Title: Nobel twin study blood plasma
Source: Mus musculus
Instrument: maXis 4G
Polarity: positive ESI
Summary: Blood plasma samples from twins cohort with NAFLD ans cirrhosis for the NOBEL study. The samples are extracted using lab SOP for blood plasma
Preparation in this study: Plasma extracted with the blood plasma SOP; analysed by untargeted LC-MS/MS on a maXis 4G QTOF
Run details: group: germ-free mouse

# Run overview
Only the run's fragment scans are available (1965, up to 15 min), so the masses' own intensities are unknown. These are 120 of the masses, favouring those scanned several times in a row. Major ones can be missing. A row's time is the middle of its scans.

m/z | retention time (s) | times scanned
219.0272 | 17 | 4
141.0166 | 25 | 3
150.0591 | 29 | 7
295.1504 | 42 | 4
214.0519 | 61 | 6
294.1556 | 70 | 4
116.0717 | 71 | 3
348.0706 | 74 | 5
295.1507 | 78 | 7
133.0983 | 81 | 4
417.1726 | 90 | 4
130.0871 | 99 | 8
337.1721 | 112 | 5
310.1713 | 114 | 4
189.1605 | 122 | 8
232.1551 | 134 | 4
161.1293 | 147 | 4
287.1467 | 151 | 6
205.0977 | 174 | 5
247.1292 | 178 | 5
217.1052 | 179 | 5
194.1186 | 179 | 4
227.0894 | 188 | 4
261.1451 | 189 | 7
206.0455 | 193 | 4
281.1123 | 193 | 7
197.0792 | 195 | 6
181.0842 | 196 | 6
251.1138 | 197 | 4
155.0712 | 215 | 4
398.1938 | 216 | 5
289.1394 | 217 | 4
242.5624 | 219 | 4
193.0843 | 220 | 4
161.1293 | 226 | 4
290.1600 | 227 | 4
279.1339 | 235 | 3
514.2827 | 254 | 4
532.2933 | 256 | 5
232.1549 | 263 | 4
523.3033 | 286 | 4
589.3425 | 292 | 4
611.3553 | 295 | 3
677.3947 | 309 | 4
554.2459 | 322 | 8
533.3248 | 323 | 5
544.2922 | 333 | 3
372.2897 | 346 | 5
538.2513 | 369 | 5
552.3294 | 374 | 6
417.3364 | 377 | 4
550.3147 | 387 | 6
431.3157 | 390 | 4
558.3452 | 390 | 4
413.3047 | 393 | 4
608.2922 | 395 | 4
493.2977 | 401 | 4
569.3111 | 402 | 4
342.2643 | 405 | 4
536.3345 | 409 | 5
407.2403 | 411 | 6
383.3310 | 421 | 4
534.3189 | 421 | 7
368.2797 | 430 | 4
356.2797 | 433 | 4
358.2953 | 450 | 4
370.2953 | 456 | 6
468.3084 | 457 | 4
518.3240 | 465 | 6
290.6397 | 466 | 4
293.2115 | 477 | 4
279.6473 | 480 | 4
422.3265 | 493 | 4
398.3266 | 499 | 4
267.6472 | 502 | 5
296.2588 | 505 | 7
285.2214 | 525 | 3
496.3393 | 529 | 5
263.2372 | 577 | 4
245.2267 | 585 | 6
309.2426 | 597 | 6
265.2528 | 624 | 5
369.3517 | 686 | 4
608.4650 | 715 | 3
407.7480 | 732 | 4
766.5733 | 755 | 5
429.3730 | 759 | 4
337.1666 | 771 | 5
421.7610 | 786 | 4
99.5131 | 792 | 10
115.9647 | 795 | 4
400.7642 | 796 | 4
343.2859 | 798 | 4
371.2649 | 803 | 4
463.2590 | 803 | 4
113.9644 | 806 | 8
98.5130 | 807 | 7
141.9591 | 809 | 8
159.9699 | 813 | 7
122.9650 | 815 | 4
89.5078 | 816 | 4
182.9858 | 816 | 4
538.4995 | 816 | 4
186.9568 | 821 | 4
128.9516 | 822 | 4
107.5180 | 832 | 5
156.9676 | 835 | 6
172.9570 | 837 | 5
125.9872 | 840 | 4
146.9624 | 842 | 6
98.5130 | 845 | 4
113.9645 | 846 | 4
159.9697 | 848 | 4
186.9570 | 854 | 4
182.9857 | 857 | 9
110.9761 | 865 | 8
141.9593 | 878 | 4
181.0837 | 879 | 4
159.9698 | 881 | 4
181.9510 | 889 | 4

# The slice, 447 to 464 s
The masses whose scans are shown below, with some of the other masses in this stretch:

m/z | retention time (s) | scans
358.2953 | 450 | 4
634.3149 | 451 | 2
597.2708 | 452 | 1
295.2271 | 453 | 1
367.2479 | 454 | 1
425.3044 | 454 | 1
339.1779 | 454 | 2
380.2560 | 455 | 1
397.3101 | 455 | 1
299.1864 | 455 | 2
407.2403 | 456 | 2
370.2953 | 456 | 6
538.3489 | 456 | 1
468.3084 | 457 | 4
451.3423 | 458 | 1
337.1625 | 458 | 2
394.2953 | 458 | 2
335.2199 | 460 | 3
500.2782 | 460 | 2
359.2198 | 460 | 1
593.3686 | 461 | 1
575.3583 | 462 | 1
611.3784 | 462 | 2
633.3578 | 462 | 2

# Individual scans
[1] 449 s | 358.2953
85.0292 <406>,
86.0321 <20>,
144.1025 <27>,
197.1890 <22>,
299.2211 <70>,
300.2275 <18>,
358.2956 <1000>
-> CAR 13:0, C20H39NO4, [M+H]+; acylcarnitine by its class-specific fragments.
Peak assignments:
  m/z 358.2956 C20H40NO4+ precursor
  m/z 144.1025 C7H14NO2+
  m/z 85.0292 C4H5O2+

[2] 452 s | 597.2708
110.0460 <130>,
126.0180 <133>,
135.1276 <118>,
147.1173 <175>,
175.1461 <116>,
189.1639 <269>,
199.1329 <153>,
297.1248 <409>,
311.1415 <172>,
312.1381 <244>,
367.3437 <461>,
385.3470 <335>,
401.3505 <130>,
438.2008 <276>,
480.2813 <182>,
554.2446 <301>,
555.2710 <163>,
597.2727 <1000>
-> Fragments with one fitting formula: 147.1173 C11H15+.

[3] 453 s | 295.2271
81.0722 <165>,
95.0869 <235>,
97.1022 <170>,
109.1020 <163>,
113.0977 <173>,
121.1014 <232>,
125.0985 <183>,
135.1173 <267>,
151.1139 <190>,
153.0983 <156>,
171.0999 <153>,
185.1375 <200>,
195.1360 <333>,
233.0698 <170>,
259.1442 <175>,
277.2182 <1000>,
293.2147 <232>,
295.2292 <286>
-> The ion is C18H31O3+.

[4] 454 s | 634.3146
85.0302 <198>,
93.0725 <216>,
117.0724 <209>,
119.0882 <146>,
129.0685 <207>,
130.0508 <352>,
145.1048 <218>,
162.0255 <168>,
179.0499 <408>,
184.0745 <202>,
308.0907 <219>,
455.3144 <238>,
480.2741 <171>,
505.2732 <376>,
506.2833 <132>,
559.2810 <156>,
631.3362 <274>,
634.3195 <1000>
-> Neutral losses: C5H7NO3 to 505.2732. Fragments with one fitting formula: 130.0508 C5H8NO3+.

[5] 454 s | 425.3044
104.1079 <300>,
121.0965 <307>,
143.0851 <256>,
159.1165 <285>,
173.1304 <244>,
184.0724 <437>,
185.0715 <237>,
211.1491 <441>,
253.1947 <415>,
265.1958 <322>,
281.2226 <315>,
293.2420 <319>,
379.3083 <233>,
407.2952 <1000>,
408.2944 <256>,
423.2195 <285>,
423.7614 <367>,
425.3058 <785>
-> Neutral losses: H2O to 407.2952. Fragments with one fitting formula: 104.1079 C5H14NO+.

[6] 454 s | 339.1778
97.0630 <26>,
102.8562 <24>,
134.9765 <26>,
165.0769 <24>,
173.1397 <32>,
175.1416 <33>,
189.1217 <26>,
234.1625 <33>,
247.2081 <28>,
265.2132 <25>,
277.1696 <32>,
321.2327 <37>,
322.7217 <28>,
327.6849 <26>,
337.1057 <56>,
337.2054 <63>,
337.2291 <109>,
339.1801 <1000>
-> Tentative composition C16H28NaO6+. Another ion of the same compound would help confirm this.

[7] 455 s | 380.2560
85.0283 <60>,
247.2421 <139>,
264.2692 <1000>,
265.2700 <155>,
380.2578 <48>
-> The ion is C18H39NO5P+. Much of the strong signal is not assigned to this ion.

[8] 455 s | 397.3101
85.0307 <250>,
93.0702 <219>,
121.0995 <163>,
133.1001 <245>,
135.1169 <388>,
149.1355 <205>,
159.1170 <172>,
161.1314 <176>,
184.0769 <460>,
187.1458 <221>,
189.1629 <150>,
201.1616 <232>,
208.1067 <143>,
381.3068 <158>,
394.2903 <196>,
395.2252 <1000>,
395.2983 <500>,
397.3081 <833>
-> Fragments with one fitting formula: 159.1170 C12H15+, 135.1169 C10H15+, 93.0702 C7H9+.

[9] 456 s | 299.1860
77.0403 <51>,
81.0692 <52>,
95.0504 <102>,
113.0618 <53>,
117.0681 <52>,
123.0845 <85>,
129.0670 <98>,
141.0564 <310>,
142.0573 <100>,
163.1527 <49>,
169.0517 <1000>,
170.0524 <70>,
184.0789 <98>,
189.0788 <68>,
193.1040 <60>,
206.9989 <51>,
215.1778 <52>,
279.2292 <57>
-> Tentative composition C16H27O5+. A better scan would help confirm this. Much of the strong signal is not assigned to this ion.

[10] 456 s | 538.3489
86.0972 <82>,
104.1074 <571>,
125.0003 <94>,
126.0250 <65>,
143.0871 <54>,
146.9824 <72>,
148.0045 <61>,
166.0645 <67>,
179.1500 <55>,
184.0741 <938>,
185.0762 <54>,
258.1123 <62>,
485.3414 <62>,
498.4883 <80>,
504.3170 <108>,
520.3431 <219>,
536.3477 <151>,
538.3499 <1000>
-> A weak lead: LPC 18:1;O, C26H52NO8P, [M+H]+. Estimated probability 0.68.
Peak assignments:
  m/z 538.3499 C26H53NO8P+ precursor
  m/z 520.3431 C26H51NO7P+ (loss of H2O)
  m/z 258.1123 C8H21NO6P+
  m/z 184.0741 C5H15NO4P+
  m/z 166.0645 C5H13NO3P+
  m/z 143.0871 C11H11+
  m/z 125.0003 C2H6O4P+
  m/z 104.1074 C5H14NO+
  m/z 86.0972 C5H12N+

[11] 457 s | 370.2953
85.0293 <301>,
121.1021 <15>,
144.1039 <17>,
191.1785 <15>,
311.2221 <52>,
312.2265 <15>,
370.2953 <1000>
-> CAR 14:1, C21H39NO4, [M+H]+; acylcarnitine by its class-specific fragments.
Peak assignments:
  m/z 370.2953 C21H40NO4+ precursor
  m/z 311.2221 C18H31O4+ (loss of C3H9N)
  m/z 121.1021 C9H13+
  m/z 85.0293 C4H5O2+

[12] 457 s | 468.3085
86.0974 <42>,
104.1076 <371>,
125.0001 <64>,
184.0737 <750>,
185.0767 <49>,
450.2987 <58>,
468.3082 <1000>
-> [M+H]+ of LPC 14:0, C22H46NO7P (rule-based lipid annotation).
Peak assignments:
  m/z 468.3082 C22H47NO7P+ precursor
  m/z 450.2987 C22H45NO6P+ (loss of H2O)
  m/z 184.0737 C5H15NO4P+
  m/z 125.0001 C2H6O4P+
  m/z 104.1076 C5H14NO+
  m/z 86.0974 C5H12N+

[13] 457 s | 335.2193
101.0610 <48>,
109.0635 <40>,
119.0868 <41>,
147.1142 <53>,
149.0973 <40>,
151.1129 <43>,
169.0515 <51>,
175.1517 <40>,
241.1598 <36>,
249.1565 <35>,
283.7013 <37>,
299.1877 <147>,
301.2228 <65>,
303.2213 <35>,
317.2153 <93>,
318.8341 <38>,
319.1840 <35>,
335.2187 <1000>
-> Fragments with one fitting formula: 151.1129 C10H15O+, 119.0868 C9H11+, 101.0610 C5H9O2+.

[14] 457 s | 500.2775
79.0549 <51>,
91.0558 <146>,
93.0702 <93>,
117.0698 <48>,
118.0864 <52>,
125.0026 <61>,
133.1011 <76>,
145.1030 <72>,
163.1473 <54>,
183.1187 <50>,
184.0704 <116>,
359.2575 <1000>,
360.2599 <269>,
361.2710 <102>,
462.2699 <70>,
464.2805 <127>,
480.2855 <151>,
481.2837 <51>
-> Tentative composition C25H43NO7P+.

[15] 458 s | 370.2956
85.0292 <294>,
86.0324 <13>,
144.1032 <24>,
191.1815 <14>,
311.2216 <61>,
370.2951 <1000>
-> Fragments are those of a acylcarnitine. Mass fits CAR 14:1, C21H39NO4, as [M+H]+.
Peak assignments:
  m/z 370.2951 C21H40NO4+ precursor
  m/z 311.2216 C18H31O4+ (loss of C3H9N)
  m/z 144.1032 C7H14NO2+
  m/z 85.0292 C4H5O2+

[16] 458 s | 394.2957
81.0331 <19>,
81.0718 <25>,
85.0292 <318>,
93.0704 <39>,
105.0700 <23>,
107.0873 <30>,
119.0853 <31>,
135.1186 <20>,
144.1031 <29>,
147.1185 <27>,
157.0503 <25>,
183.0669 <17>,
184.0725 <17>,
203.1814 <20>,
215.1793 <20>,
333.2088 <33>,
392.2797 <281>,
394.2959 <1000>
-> The ion is C23H40NO4+. Estimated probability 1.00.
Peak assignments:
  m/z 394.2959 C23H40NO4+ precursor
  m/z 203.1814 C15H23+ (loss of C8H17NO4)
  m/z 183.0669 C9H11O4+
  m/z 157.0503 C7H9O4+
  m/z 147.1185 C11H15+
  m/z 144.1031 C7H14NO2+
  m/z 119.0853 C9H11+
  m/z 105.0700 C8H9+
  m/z 93.0704 C7H9+
  m/z 85.0292 C4H5O2+
  m/z 81.0331 C5H5O+

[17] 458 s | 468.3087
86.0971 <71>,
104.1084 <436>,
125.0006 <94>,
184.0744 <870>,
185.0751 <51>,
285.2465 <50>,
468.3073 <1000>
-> Lipid: LPC 14:0 (C22H46NO7P, [M+H]+).
Peak assignments:
  m/z 468.3073 C22H47NO7P+ precursor
  m/z 184.0744 C5H15NO4P+
  m/z 125.0006 C2H6O4P+
  m/z 104.1084 C5H14NO+
  m/z 86.0971 C5H12N+

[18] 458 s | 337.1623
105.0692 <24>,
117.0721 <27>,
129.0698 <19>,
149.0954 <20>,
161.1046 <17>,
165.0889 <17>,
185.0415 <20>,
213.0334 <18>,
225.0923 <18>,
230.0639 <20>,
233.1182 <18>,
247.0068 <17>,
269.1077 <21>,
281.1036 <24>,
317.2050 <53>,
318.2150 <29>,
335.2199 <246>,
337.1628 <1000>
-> Fragments with one fitting formula: 129.0698 C10H9+.

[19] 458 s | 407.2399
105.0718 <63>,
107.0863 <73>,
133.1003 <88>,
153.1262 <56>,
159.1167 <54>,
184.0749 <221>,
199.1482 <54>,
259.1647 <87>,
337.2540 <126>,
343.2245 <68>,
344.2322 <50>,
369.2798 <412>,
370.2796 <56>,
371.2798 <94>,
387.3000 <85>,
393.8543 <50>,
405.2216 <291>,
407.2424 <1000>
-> Neutral losses: CH2O2 + H2O to 343.2245. Fragments with one fitting formula: 107.0863 C8H11+.

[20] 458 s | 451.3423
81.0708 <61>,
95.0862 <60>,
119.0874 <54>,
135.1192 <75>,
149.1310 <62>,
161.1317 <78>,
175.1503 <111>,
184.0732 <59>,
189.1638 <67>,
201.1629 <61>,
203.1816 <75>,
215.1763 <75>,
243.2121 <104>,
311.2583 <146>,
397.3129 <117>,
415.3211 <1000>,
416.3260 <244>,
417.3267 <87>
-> C27H47O5+; most likely C27H46O5 as [M+H]+. No structure assigned. Estimated probability 0.74.
Peak assignments:
  m/z 415.3211 C27H43O3+ (loss of 2 H2O)
  m/z 397.3129 C27H41O2+ (loss of 3 H2O)
  m/z 311.2583 C19H35O3+ (loss of C8H12O2)
  m/z 243.2121 C18H27+
  m/z 189.1638 C14H21+
  m/z 95.0862 C7H11+
  m/z 81.0708 C6H9+

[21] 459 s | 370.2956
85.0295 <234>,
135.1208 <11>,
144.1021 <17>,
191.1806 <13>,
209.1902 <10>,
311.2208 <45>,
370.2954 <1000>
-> Fragments are those of a acylcarnitine. Mass fits CAR 14:1, C21H39NO4, as [M+H]+.
Peak assignments:
  m/z 370.2954 C21H40NO4+ precursor
  m/z 209.1902 C14H25O+ (loss of C7H15NO3)
  m/z 191.1806 C14H23+ (loss of C7H17NO4)
  m/z 144.1021 C7H14NO2+
  m/z 85.0295 C4H5O2+

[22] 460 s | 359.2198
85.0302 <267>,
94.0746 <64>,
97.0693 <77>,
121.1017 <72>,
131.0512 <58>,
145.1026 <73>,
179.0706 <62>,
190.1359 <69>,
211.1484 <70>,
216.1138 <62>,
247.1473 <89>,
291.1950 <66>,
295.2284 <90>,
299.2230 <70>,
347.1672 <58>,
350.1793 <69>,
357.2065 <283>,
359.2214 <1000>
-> Tentative composition C20H32NaO4+.

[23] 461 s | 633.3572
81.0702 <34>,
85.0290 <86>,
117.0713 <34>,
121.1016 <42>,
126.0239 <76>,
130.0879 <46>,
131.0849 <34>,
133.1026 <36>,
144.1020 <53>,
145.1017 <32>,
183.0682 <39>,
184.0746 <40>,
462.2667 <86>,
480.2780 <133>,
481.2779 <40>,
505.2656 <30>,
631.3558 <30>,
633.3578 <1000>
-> Fragments with one fitting formula: 145.1017 C11H13+, 133.1026 C10H13+, 121.1016 C9H13+, 117.0713 C9H9+, 85.0290 C4H5O2+, 81.0702 C6H9+.

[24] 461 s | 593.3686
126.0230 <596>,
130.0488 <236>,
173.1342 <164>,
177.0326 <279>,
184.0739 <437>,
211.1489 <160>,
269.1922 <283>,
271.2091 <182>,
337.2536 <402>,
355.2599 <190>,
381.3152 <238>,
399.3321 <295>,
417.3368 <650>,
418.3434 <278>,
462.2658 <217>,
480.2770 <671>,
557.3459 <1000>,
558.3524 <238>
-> Neutral losses: C6H8O6 to 417.3368. Fragments with one fitting formula: 173.1342 C13H17+.

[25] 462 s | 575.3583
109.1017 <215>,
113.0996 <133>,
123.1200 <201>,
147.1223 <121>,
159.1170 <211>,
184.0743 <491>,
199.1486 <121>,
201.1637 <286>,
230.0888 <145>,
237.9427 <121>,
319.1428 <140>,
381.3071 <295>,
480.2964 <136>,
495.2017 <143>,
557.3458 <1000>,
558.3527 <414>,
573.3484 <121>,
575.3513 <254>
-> Fragments with one fitting formula: 159.1170 C12H15+, 109.1017 C8H13+.

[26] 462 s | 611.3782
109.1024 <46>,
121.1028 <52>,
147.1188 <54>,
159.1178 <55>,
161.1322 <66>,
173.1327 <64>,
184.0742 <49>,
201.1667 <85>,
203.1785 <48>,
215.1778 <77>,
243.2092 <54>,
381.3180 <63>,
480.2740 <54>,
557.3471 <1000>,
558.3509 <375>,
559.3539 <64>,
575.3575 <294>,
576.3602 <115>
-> Tentative composition C33H55O10+.

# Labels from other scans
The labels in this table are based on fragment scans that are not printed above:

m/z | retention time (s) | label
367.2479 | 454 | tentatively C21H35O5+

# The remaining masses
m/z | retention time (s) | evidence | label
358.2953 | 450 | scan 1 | CAR 13:0, C20H39NO4 [M+H]+
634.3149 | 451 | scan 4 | unknown
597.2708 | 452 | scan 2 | unknown
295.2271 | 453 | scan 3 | probably C18H31O3+
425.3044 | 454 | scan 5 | unknown
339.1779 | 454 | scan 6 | tentatively C16H28NaO6+
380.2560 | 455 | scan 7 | probably C18H39NO5P+ (the spectrum may be mixed)
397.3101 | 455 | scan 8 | unknown
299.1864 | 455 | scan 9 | tentatively C16H27O5+ (the spectrum may be mixed)
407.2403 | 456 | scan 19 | unknown
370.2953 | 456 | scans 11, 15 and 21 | CAR 14:1, C21H39NO4 [M+H]+
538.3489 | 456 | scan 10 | tentatively LPC 18:1;O, C26H52NO8P [M+H]+
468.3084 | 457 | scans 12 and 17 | LPC 14:0, C22H46NO7P [M+H]+
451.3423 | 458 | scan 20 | probably C27H46O5 [M+H]+
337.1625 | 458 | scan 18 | unknown
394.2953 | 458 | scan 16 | C23H40NO4+
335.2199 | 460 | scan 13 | unknown
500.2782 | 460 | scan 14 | tentatively C25H43NO7P+
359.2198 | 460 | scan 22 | tentatively C20H32NaO4+
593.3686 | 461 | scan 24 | unknown
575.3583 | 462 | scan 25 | unknown
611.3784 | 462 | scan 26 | tentatively C33H55O10+
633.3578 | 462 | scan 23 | unknown